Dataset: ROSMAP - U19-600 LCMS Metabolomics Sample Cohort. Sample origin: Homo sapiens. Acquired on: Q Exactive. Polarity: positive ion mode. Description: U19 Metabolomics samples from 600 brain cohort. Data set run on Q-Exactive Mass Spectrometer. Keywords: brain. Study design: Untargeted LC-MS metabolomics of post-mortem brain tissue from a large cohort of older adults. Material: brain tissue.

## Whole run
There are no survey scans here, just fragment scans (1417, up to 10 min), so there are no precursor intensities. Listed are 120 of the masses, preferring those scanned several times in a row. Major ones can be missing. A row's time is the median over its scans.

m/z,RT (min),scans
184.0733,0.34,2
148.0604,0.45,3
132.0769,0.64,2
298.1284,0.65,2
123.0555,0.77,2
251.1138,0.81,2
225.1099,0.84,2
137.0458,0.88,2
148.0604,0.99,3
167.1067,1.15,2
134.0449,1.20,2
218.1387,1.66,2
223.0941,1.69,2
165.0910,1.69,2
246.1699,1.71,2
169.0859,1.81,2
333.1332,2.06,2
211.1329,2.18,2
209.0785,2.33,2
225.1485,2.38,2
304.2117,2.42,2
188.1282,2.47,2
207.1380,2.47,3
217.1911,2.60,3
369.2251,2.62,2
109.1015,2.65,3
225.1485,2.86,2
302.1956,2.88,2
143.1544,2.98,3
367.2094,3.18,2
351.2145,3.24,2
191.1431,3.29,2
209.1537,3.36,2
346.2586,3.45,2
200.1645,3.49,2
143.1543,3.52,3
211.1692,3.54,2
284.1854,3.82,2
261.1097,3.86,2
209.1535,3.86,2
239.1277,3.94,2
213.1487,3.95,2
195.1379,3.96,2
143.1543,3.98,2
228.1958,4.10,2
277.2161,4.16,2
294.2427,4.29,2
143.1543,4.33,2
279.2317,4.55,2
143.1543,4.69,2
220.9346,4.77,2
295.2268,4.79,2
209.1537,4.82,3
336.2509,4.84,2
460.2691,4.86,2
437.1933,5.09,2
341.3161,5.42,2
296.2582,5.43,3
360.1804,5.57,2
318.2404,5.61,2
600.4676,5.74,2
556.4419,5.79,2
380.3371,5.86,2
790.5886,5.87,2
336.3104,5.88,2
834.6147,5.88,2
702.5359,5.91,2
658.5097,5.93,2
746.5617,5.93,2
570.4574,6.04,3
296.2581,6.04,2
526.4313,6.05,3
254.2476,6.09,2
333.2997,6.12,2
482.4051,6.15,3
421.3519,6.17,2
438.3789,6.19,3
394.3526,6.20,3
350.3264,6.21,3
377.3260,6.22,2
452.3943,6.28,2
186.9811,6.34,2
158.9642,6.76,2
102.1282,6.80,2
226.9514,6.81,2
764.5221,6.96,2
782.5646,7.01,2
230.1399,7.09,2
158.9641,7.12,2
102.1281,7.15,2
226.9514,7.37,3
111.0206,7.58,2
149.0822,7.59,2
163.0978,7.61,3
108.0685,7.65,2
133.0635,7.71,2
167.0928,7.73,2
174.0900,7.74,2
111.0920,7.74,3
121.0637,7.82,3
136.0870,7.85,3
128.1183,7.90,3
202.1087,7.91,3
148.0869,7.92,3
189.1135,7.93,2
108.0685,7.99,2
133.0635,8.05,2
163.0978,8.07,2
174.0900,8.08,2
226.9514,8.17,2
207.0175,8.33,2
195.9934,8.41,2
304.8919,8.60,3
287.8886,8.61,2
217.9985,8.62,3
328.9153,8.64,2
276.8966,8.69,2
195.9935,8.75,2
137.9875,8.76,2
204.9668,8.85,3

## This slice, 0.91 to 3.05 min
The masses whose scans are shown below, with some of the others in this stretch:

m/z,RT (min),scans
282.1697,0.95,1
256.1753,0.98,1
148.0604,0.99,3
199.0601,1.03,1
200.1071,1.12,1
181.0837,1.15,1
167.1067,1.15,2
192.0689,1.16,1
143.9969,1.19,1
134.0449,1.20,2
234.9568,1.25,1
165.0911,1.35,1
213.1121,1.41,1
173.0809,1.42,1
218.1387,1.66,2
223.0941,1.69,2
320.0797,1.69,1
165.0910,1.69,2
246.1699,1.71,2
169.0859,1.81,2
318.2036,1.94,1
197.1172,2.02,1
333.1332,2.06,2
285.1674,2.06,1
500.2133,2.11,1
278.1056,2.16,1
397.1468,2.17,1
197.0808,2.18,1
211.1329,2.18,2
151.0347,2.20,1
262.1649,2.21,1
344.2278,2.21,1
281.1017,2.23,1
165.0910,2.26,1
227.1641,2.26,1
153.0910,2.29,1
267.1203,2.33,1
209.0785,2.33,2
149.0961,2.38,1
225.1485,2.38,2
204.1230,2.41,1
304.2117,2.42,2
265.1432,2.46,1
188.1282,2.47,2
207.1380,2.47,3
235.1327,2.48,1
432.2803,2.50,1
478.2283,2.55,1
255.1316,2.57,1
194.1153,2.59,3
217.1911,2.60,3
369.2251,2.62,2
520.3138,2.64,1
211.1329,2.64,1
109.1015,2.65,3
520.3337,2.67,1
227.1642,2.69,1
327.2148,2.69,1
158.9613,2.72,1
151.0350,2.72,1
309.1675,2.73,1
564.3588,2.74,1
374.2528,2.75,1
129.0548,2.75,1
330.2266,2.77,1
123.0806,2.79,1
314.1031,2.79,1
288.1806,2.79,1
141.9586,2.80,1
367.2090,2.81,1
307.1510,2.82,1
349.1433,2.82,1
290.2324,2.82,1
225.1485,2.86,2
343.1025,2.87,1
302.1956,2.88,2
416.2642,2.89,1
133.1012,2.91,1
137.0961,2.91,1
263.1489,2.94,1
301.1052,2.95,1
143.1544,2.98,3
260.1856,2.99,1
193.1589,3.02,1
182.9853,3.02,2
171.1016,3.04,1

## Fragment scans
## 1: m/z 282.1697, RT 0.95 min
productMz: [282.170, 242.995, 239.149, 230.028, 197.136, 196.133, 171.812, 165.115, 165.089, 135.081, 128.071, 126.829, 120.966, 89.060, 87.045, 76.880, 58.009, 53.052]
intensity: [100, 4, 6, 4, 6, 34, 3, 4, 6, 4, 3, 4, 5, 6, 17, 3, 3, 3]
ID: Ion formula probably C15H24NO4+. (p = 0.55).
Peak formulas, by exact mass: 282.170 = C15H24NO4+ (precursor) | 196.133 = C11H18NO2+ (C4H6O2 lost) | 165.115 = C10H15NO+• | 135.081 = C9H11O+ | 128.071 = C6H10NO2+ | 87.045 = C4H7O2+

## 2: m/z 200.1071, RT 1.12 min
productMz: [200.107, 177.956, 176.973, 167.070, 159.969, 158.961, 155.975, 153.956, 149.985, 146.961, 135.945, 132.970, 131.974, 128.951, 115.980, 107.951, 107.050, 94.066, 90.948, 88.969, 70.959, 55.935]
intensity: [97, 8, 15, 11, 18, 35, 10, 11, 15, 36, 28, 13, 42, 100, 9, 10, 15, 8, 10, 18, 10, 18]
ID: Likely inorganic or metal-containing ion. (p = 0.80)

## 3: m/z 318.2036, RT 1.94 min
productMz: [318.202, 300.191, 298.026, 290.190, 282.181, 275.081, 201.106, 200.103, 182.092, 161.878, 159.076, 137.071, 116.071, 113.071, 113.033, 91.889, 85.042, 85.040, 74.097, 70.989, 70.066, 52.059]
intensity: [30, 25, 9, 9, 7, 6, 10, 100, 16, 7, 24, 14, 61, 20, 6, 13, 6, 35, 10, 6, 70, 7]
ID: Ion formula probably C14H28N3O5+. (p = 0.51).
Peak formulas, by exact mass: 318.202 = C14H28N3O5+ (precursor) | 300.191 = C14H26N3O4+ (H2O lost) | 282.181 = C14H24N3O3+ (2 H2O lost) | 200.103 = C8H14N3O3+ | 159.076 = C6H11N2O3+ | 137.071 = C7H9N2O+ | 116.071 = C5H10NO2+ | 113.071 = C5H9N2O+ | 85.040 = C3H5N2O+ | 74.097 = C4H12N+ | 70.066 = C4H8N+

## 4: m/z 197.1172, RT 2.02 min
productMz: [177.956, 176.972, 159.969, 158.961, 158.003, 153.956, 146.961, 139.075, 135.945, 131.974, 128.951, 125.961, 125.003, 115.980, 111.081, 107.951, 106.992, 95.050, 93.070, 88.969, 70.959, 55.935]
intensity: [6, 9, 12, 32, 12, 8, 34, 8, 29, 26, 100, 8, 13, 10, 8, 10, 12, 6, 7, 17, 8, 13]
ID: Ion formula probably C11H17O3+. This scan alone may not settle the call. Some main peaks are unassigned, so the spectrum may be mixed.

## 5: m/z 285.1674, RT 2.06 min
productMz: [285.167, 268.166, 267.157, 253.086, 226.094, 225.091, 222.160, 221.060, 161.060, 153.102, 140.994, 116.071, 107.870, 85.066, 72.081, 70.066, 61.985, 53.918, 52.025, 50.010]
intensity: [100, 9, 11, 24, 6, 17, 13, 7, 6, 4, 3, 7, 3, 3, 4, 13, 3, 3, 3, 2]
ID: Precursor loses H2O to 267.157.

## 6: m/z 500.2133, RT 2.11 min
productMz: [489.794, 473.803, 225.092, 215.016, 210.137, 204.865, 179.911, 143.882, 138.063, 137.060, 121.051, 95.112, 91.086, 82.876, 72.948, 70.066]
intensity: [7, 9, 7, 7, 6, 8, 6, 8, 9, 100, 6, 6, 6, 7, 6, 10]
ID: C23H34NO11+; most likely C23H30O11 as [M+NH4]+. No structure assigned. This scan alone may not settle the call. (p = 0.92).
Peak formulas, by exact mass: 225.092 = C15H13O2+ | 137.060 = C8H9O2+ | 121.051 = C4H9O4+
Possible structures for C23H30O11 [M+NH4]+ (probability): Hovetrichoside A, COc1cc(C(CO)C(OC2OC(CO)C(O)C(O)C2O)c2ccc(O)c(OC)c2)ccc1O: 10% | COc1cc(C(CO)C(O)c2ccc(OC3OC(CO)C(O)C(O)C3O)c(OC)c2)ccc1O: 10% | other: 80%

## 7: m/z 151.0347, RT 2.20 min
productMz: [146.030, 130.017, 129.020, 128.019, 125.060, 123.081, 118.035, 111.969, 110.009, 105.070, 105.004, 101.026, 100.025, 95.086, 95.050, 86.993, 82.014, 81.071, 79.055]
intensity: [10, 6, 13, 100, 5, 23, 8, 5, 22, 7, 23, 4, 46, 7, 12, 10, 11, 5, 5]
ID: Reads as magnesium adduct ion (MgC5H7N2O2+). (p = 0.79)

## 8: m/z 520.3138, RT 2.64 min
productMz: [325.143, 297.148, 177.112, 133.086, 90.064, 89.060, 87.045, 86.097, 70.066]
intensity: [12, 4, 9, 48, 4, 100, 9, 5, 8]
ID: C26H42N5O6+; most likely C26H41N5O6 as [M+H]+. No structure assigned. This scan alone may not settle the call. (p = 0.90).
Peak formulas, by exact mass: 297.148 = C19H21O3+ | 87.045 = C4H7O2+ | 86.097 = C5H12N+ | 70.066 = C4H8N+

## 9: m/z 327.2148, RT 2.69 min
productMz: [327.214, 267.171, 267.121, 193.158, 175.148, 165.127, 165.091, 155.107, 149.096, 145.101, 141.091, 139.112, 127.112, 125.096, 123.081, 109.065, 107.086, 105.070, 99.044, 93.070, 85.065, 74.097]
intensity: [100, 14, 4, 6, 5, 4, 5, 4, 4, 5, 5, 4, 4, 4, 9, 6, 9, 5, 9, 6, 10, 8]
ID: By mass alone: 165.127 C11H17O+, 155.107 C9H15O2+, 149.096 C10H13O+, 145.101 C11H13+, 139.112 C9H15O+, 127.112 C8H15O+, 125.096 C8H13O+, 123.081 C8H11O+, 109.065 C7H9O+, 107.086 C8H11+, 105.070 C8H9+, 99.044 C5H7O2+, 93.070 C7H9+, 85.065 C5H9O+.

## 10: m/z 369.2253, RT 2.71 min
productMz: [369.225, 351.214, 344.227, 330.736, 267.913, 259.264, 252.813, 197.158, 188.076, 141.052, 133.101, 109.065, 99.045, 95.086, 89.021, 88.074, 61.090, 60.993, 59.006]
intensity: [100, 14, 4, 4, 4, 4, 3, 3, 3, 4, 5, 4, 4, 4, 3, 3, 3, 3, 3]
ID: C18H34NaO6+; most likely C18H34O6 as [M+Na]+. No structure assigned. This scan alone may not settle the call. (p = 0.71).
Peak formulas, by exact mass: 369.225 = C18H34NaO6+ (precursor) | 351.214 = C18H32NaO5+ (H2O lost) | 141.052 = C5H10NaO3+ | 133.101 = C10H13+ | 109.065 = C7H9O+ | 99.045 = C5H7O2+ | 95.086 = C7H11+ | 60.993 = CHO3+
Possible structures for C18H34O6 [M+Na]+ (probability): Sorbitan monolaurate, CCCCCCCCCCCC(=O)OCC(O)C1OCC(O)C1O: 22% | other: 78%

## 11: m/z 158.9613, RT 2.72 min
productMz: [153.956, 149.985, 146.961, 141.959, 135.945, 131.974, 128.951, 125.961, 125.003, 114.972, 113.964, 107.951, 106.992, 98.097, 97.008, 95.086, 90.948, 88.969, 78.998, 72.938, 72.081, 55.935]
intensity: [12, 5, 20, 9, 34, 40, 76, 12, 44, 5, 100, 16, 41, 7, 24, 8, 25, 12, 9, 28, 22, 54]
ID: Likely salt cluster ion. (p = 0.80)

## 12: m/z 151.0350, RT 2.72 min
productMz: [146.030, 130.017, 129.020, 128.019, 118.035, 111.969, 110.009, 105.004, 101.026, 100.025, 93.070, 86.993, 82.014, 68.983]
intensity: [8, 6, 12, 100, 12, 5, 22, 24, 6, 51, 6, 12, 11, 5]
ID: Reads as magnesium adduct ion (MgC5H7N2O2+). (p = 0.79)

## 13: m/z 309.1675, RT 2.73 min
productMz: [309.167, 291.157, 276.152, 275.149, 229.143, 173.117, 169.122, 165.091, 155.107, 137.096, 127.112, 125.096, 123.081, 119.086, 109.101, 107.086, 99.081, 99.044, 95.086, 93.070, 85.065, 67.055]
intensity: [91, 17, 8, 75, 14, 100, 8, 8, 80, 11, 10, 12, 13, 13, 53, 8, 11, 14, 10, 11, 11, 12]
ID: Ion formula probably C15H26NaO5+. (p = 0.63).
Peak formulas, by exact mass: 309.167 = C15H26NaO5+ (precursor) | 291.157 = C15H24NaO4+ (H2O lost) | 229.143 = C12H21O4+ (C3H5NaO lost) | 173.117 = C9H17O3+ | 169.122 = C10H17O2+ | 165.091 = C10H13O2+ | 155.107 = C9H15O2+ | 137.096 = C9H13O+ | 127.112 = C8H15O+ | 125.096 = C8H13O+ | 123.081 = C8H11O+ | 119.086 = C9H11+ | 109.101 = C8H13+ | 107.086 = C8H11+ | 99.081 = C6H11O+ | 99.044 = C5H7O2+ | 95.086 = C7H11+ | 93.070 = C7H9+ | 85.065 = C5H9O+ | 67.055 = C5H7+

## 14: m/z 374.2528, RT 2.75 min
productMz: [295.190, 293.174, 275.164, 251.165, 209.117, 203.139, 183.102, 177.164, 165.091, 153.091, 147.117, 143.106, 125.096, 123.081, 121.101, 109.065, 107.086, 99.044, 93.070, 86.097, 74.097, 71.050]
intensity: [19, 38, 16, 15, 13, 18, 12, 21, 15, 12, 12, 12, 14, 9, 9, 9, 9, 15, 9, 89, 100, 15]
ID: Ion formula probably C19H36NO6+. This scan alone may not settle the call. (p = 0.79).
Peak formulas, by exact mass: 295.190 = C17H27O4+ | 293.174 = C17H25O4+ | 275.164 = C17H23O3+ | 183.102 = C10H15O3+ | 177.164 = C13H21+ | 165.091 = C10H13O2+ | 153.091 = C9H13O2+ | 147.117 = C11H15+ | 143.106 = C8H15O2+ | 125.096 = C8H13O+ | 123.081 = C8H11O+ | 121.101 = C9H13+ | 109.065 = C7H9O+ | 107.086 = C8H11+ | 99.044 = C5H7O2+ | 93.070 = C7H9+ | 86.097 = C5H12N+ | 74.097 = C4H12N+ | 71.050 = C4H7O+

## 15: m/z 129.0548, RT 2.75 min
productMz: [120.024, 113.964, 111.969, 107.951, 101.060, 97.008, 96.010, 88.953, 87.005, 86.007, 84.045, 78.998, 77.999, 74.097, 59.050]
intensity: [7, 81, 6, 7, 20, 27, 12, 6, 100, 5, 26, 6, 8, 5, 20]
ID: Composition C6H9O3+; not identified further. This scan alone may not settle the call. Some main peaks are unassigned, so the spectrum may be mixed.

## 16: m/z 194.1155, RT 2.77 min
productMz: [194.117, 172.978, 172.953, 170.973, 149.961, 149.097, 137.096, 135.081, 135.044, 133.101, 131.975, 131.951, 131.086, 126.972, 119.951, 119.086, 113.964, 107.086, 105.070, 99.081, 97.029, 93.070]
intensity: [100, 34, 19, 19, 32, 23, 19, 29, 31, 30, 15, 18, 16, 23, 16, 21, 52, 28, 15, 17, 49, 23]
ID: Ion formula probably C9H17NNaO2+. This ion alone may not settle the call. Some main peaks are unassigned, so the spectrum may be mixed.

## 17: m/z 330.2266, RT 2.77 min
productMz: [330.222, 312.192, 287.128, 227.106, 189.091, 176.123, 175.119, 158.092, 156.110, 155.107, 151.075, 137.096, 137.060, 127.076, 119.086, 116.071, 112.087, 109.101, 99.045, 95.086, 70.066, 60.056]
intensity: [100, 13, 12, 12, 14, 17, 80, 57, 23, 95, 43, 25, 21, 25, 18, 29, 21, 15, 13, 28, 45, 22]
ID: Ion formula probably C17H32NO5+. This scan alone may not settle the call. (p = 0.89).
Peak formulas, by exact mass: 155.107 = C9H15O2+ | 151.075 = C9H11O2+ | 137.096 = C9H13O+ | 137.060 = C8H9O2+ | 127.076 = C7H11O2+ | 119.086 = C9H11+ | 109.101 = C8H13+ | 99.045 = C5H7O2+ | 95.086 = C7H11+

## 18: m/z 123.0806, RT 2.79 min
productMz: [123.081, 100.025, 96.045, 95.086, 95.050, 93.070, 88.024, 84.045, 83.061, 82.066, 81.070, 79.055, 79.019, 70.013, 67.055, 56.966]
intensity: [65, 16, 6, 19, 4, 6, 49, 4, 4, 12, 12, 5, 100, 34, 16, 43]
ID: C8H11O+; most likely C8H10O as [M+H]+. No structure assigned.

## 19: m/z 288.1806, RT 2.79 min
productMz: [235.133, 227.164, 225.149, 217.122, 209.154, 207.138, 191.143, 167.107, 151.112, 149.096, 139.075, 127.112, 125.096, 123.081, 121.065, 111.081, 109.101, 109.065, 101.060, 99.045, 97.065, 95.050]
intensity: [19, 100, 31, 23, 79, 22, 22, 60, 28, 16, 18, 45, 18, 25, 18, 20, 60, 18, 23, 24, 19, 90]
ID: C14H26NO5+; most likely C14H22O5 as [M+NH4]+. No structure assigned. (p = 0.77).
Peak formulas, by exact mass: 235.133 = C14H19O3+ (2 H2O + NH3 lost) | 227.164 = C13H23O3+ (CH3NO2 lost) | 225.149 = C13H21O3+ (CH5NO2 lost) | 217.122 = C14H17O2+ | 209.154 = C13H21O2+ (CH5NO3 lost) | 207.138 = C13H19O2+ | 191.143 = C13H19O+ | 167.107 = C10H15O2+ | 151.112 = C10H15O+ | 149.096 = C10H13O+ | 139.075 = C8H11O2+ | 127.112 = C8H15O+ | 125.096 = C8H13O+ | 123.081 = C8H11O+ | 121.065 = C8H9O+ | 111.081 = C7H11O+ | 109.101 = C8H13+ | 109.065 = C7H9O+ | 101.060 = C5H9O2+ | 99.045 = C5H7O2+ | 97.065 = C6H9O+ | 95.050 = C6H7O+

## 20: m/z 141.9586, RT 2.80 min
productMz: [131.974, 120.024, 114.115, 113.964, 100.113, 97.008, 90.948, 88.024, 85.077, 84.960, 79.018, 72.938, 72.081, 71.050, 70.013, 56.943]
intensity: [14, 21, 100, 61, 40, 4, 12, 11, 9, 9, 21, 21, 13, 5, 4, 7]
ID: Reads as iron adduct ion (FeC3H4NO2+). This scan alone may not settle the call. (p = 0.95)

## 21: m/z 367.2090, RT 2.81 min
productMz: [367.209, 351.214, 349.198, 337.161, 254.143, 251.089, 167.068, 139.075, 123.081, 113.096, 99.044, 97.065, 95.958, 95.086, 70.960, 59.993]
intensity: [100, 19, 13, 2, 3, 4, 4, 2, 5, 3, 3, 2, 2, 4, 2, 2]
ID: Ion formula probably C18H32NaO6+. (p = 0.75).
Peak formulas, by exact mass: 367.209 = C18H32NaO6+ (precursor) | 349.198 = C18H30NaO5+ (H2O lost) | 251.089 = C11H16NaO5+ | 167.068 = C7H12NaO3+ | 139.075 = C8H11O2+ | 123.081 = C8H11O+ | 113.096 = C7H13O+ | 99.044 = C5H7O2+ | 97.065 = C6H9O+ | 95.086 = C7H11+

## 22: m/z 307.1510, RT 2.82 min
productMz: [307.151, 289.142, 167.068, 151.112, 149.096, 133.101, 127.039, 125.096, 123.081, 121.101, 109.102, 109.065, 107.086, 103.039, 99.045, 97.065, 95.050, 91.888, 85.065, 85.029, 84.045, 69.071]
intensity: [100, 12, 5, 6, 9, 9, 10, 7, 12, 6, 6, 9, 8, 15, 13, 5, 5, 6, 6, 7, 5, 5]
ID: Ion formula probably C15H24NaO5+. This scan alone may not settle the call. (p = 0.69).
Peak formulas, by exact mass: 307.151 = C15H24NaO5+ (precursor) | 289.142 = C15H22NaO4+ (H2O lost) | 167.068 = C7H12NaO3+ | 151.112 = C10H15O+ | 149.096 = C10H13O+ | 133.101 = C10H13+ | 127.039 = C6H7O3+ | 125.096 = C8H13O+ | 123.081 = C8H11O+ | 121.101 = C9H13+ | 109.102 = C8H13+ | 109.065 = C7H9O+ | 107.086 = C8H11+ | 103.039 = C4H7O3+ | 99.045 = C5H7O2+ | 97.065 = C6H9O+ | 95.050 = C6H7O+ | 85.065 = C5H9O+ | 85.029 = C4H5O2+ | 69.071 = C5H9+

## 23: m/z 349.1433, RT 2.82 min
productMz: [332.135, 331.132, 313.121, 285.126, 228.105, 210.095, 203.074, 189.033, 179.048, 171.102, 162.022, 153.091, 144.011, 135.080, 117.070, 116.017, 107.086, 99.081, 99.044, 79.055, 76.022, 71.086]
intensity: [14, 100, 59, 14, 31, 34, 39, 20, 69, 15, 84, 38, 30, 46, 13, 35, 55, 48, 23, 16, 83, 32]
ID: C14H25N2O6S+; most likely C14H24N2O6S as [M+H]+. No structure assigned. (p = 0.90). Class: Carboxylic acids and derivatives.
Peak formulas, by exact mass: 331.132 = C14H23N2O5S+ (H2O lost) | 313.121 = C14H21N2O4S+ (2 H2O lost) | 285.126 = C13H21N2O3S+ (CH2O2 + H2O lost) | 228.105 = C11H18NO2S+ | 210.095 = C11H16NOS+ | 203.074 = C9H15O3S+ | 171.102 = C9H15O3+ | 162.022 = C5H8NO3S+ | 153.091 = C9H13O2+ | 144.011 = C5H6NO2S+ | 135.080 = C9H11O+ | 117.070 = C9H9+ | 116.017 = C4H6NOS+ | 107.086 = C8H11+ | 99.081 = C6H11O+ | 99.044 = C5H7O2+ | 79.055 = C6H7+ | 76.022 = C2H6NS+ | 71.086 = C5H11+
Possible structures for C14H24N2O6S [M+H]+ (probability): CCCCCC(=O)C(CC(=O)O)SCC(N)C(=O)NCC(=O)O (in silico): 10% | other: 90%

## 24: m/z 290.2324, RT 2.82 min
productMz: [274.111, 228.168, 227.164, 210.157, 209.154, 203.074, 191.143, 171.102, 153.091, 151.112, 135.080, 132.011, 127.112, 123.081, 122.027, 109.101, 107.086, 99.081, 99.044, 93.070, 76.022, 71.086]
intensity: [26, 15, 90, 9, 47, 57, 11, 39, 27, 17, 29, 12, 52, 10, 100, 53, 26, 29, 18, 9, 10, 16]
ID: C15H32NO4+; most likely C15H28O4 as [M+NH4]+. No structure assigned. (p = 0.83).
Peak formulas, by exact mass: 227.164 = C13H23O3+ | 209.154 = C13H21O2+ | 191.143 = C13H19O+ | 153.091 = C9H13O2+ | 151.112 = C10H15O+ | 135.080 = C9H11O+ | 127.112 = C8H15O+ | 123.081 = C8H11O+ | 109.101 = C8H13+ | 107.086 = C8H11+ | 99.081 = C6H11O+ | 99.044 = C5H7O2+ | 93.070 = C7H9+ | 71.086 = C5H11+

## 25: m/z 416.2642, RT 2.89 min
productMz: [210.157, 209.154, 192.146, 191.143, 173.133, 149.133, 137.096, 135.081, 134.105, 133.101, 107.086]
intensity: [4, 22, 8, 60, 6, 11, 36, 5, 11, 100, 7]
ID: C21H38NO7+; most likely C21H34O7 as [M+NH4]+. No structure assigned. (p = 0.72).
Peak formulas, by exact mass: 209.154 = C13H21O2+ | 191.143 = C13H19O+ | 173.133 = C13H17+ | 149.133 = C11H17+ | 137.096 = C9H13O+ | 135.081 = C9H11O+ | 133.101 = C10H13+ | 107.086 = C8H11+

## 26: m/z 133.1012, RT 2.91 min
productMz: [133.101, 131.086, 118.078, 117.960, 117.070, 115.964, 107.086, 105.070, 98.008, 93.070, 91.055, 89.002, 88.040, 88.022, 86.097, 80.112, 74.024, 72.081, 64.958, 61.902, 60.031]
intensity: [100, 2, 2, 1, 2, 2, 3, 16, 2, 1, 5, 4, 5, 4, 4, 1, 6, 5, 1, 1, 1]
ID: Precursor loses C2H4 to 105.070, C3H6 to 91.055. By mass alone: 131.086 C10H11+, 117.070 C9H9+, 107.086 C8H11+, 105.070 C8H9+, 93.070 C7H9+, 91.055 C7H7+. Often a marker: 91.055 (benzyl or tropylium); isomers are possible.

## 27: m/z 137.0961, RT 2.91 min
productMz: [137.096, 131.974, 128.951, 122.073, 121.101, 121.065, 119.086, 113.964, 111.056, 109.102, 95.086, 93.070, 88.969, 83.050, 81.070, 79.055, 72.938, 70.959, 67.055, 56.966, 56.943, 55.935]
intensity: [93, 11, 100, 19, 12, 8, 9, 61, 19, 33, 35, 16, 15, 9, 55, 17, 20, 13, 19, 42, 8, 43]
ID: C9H13O+; most likely C9H12O as [M+H]+. No structure assigned.

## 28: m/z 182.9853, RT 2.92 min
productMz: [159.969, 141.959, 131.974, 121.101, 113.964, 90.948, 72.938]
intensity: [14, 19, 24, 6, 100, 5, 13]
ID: Likely inorganic or metal-containing ion. (p = 0.80)

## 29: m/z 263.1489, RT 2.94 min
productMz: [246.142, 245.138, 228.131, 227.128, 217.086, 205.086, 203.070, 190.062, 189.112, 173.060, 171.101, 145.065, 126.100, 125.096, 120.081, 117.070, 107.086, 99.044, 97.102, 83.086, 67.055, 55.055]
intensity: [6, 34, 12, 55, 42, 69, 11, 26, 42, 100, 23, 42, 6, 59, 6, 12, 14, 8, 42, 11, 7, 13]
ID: Composition C12H23O6+; not identified further. (p = 0.99).
Peak formulas, by exact mass: 245.138 = C12H21O5+ (H2O lost) | 227.128 = C12H19O4+ (2 H2O lost) | 189.112 = C9H17O4+ (C3H6O2 lost) | 171.101 = C9H15O3+ (C3H8O3 lost) | 145.065 = C10H9O+ | 125.096 = C8H13O+ | 117.070 = C9H9+ | 107.086 = C8H11+ | 99.044 = C5H7O2+ | 97.102 = C7H13+ | 83.086 = C6H11+ | 67.055 = C5H7+ | 55.055 = C4H7+

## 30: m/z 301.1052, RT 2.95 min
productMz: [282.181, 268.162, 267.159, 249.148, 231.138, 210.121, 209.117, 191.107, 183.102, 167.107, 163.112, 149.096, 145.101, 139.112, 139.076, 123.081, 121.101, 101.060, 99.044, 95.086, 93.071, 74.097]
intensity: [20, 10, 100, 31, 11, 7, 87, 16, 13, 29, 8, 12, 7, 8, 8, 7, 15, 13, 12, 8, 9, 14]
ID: By mass alone: 163.112 C11H15O+, 149.096 C10H13O+, 145.101 C11H13+, 139.112 C9H15O+, 139.076 C8H11O2+, 123.081 C8H11O+, 121.101 C9H13+, 101.060 C5H9O2+, 99.044 C5H7O2+, 95.086 C7H11+.

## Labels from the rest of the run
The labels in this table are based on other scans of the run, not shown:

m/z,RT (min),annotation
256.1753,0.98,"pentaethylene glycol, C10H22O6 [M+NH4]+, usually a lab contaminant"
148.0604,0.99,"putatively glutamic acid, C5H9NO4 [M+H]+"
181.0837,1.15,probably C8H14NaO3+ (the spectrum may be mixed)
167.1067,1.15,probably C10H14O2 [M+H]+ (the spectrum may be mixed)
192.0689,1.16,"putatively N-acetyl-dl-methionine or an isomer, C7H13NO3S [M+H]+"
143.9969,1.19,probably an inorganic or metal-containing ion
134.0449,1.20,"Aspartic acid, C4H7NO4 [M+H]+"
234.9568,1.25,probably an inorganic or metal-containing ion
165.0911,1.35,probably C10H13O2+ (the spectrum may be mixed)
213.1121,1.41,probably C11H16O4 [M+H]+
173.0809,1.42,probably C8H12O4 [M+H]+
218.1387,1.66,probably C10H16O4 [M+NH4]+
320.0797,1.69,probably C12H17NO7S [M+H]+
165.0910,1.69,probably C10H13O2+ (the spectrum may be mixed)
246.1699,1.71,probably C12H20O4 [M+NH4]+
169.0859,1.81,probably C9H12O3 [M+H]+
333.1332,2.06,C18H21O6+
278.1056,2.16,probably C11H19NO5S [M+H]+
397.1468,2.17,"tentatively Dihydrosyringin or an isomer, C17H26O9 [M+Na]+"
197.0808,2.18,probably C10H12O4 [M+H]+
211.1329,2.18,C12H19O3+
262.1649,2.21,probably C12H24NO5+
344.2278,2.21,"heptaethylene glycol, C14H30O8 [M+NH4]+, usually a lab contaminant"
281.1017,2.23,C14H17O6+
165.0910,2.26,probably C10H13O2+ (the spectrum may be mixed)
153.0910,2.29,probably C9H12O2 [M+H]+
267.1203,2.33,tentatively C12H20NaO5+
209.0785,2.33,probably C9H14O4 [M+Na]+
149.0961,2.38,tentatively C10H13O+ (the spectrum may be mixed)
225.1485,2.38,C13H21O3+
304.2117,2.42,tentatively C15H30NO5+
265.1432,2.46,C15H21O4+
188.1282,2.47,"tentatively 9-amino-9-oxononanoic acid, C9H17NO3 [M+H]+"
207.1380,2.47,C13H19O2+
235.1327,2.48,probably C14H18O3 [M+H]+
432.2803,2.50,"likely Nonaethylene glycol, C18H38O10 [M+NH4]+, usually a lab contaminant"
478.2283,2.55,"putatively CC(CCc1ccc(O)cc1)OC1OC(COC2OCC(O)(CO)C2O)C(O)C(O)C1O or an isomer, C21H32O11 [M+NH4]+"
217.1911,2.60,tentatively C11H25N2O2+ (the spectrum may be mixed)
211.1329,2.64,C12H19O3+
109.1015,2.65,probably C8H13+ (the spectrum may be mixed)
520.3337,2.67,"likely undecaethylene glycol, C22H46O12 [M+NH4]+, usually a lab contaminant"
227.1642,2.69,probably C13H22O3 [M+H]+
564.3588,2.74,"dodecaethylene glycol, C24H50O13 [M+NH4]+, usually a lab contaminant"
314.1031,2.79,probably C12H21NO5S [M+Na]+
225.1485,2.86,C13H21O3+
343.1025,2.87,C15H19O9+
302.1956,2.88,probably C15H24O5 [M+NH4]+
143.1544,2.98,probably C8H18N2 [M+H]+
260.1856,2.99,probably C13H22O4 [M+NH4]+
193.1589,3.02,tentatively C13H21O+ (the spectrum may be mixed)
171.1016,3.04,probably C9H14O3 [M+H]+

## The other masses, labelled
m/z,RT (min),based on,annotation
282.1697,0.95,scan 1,tentatively C15H24NO4+
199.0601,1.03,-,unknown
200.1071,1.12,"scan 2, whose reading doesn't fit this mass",unknown
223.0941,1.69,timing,probably [M+Na]+ of the molecule that gives 218.1387 (C10H16O4)
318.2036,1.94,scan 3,tentatively C14H28N3O5+
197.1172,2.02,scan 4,tentatively C11H17O3+ (the spectrum may be mixed)
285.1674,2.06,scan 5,unknown
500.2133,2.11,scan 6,probably C23H30O11 [M+NH4]+
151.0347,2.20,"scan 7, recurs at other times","probably a magnesium adduct ion (perhaps background, or a peak's tail)"
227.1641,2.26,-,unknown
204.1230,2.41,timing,probably [M+NH4]+ of the molecule that gives 209.0785 (C9H14O4)
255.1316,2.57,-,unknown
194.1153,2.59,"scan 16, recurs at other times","tentatively C9H17NNaO2+ (the spectrum may be mixed) (perhaps background, or a peak's tail)"
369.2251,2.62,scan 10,probably C18H34O6 [M+Na]+
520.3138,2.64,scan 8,probably C26H41N5O6 [M+H]+
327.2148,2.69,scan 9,unknown
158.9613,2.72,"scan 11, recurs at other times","probably a salt cluster ion (perhaps background, or a peak's tail)"
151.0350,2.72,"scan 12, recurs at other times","probably a magnesium adduct ion (perhaps background, or a peak's tail)"
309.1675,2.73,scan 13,tentatively C15H26NaO5+
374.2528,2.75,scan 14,tentatively C19H36NO6+
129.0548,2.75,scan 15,probably C6H9O3+ (the spectrum may be mixed)
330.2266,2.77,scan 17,tentatively C17H32NO5+
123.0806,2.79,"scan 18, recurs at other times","probably C8H10O [M+H]+ (perhaps background, or a peak's tail)"
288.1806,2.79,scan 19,probably C14H22O5 [M+NH4]+
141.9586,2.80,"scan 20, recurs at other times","probably an iron adduct ion (perhaps background, or a peak's tail)"
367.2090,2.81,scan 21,tentatively C18H32NaO6+
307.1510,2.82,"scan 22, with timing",probably [M+Na]+ of the molecule that gives 302.1956 (C15H24O5)
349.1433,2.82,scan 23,probably C14H24N2O6S [M+H]+
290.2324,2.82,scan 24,probably C15H28O4 [M+NH4]+
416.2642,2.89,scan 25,probably C21H34O7 [M+NH4]+
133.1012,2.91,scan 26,unknown
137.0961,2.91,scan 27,probably C9H12O [M+H]+
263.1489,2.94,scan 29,C12H23O6+
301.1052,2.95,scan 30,unknown
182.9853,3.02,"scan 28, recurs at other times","probably an inorganic or metal-containing ion (perhaps background, or a peak's tail)"

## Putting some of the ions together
- At 1.66 min, 2 masses probably come from one molecule, C10H16O4: 218.1387 [M+NH4]+ and 223.0941 [M+Na]+.
- At 2.33 min, 2 masses probably come from one molecule, C9H14O4: 209.0785 [M+Na]+ and 204.1230 [M+NH4]+.
- At 2.88 min, 2 masses probably come from one molecule, C15H24O5: 302.1956 [M+NH4]+ and 307.1510 [M+Na]+.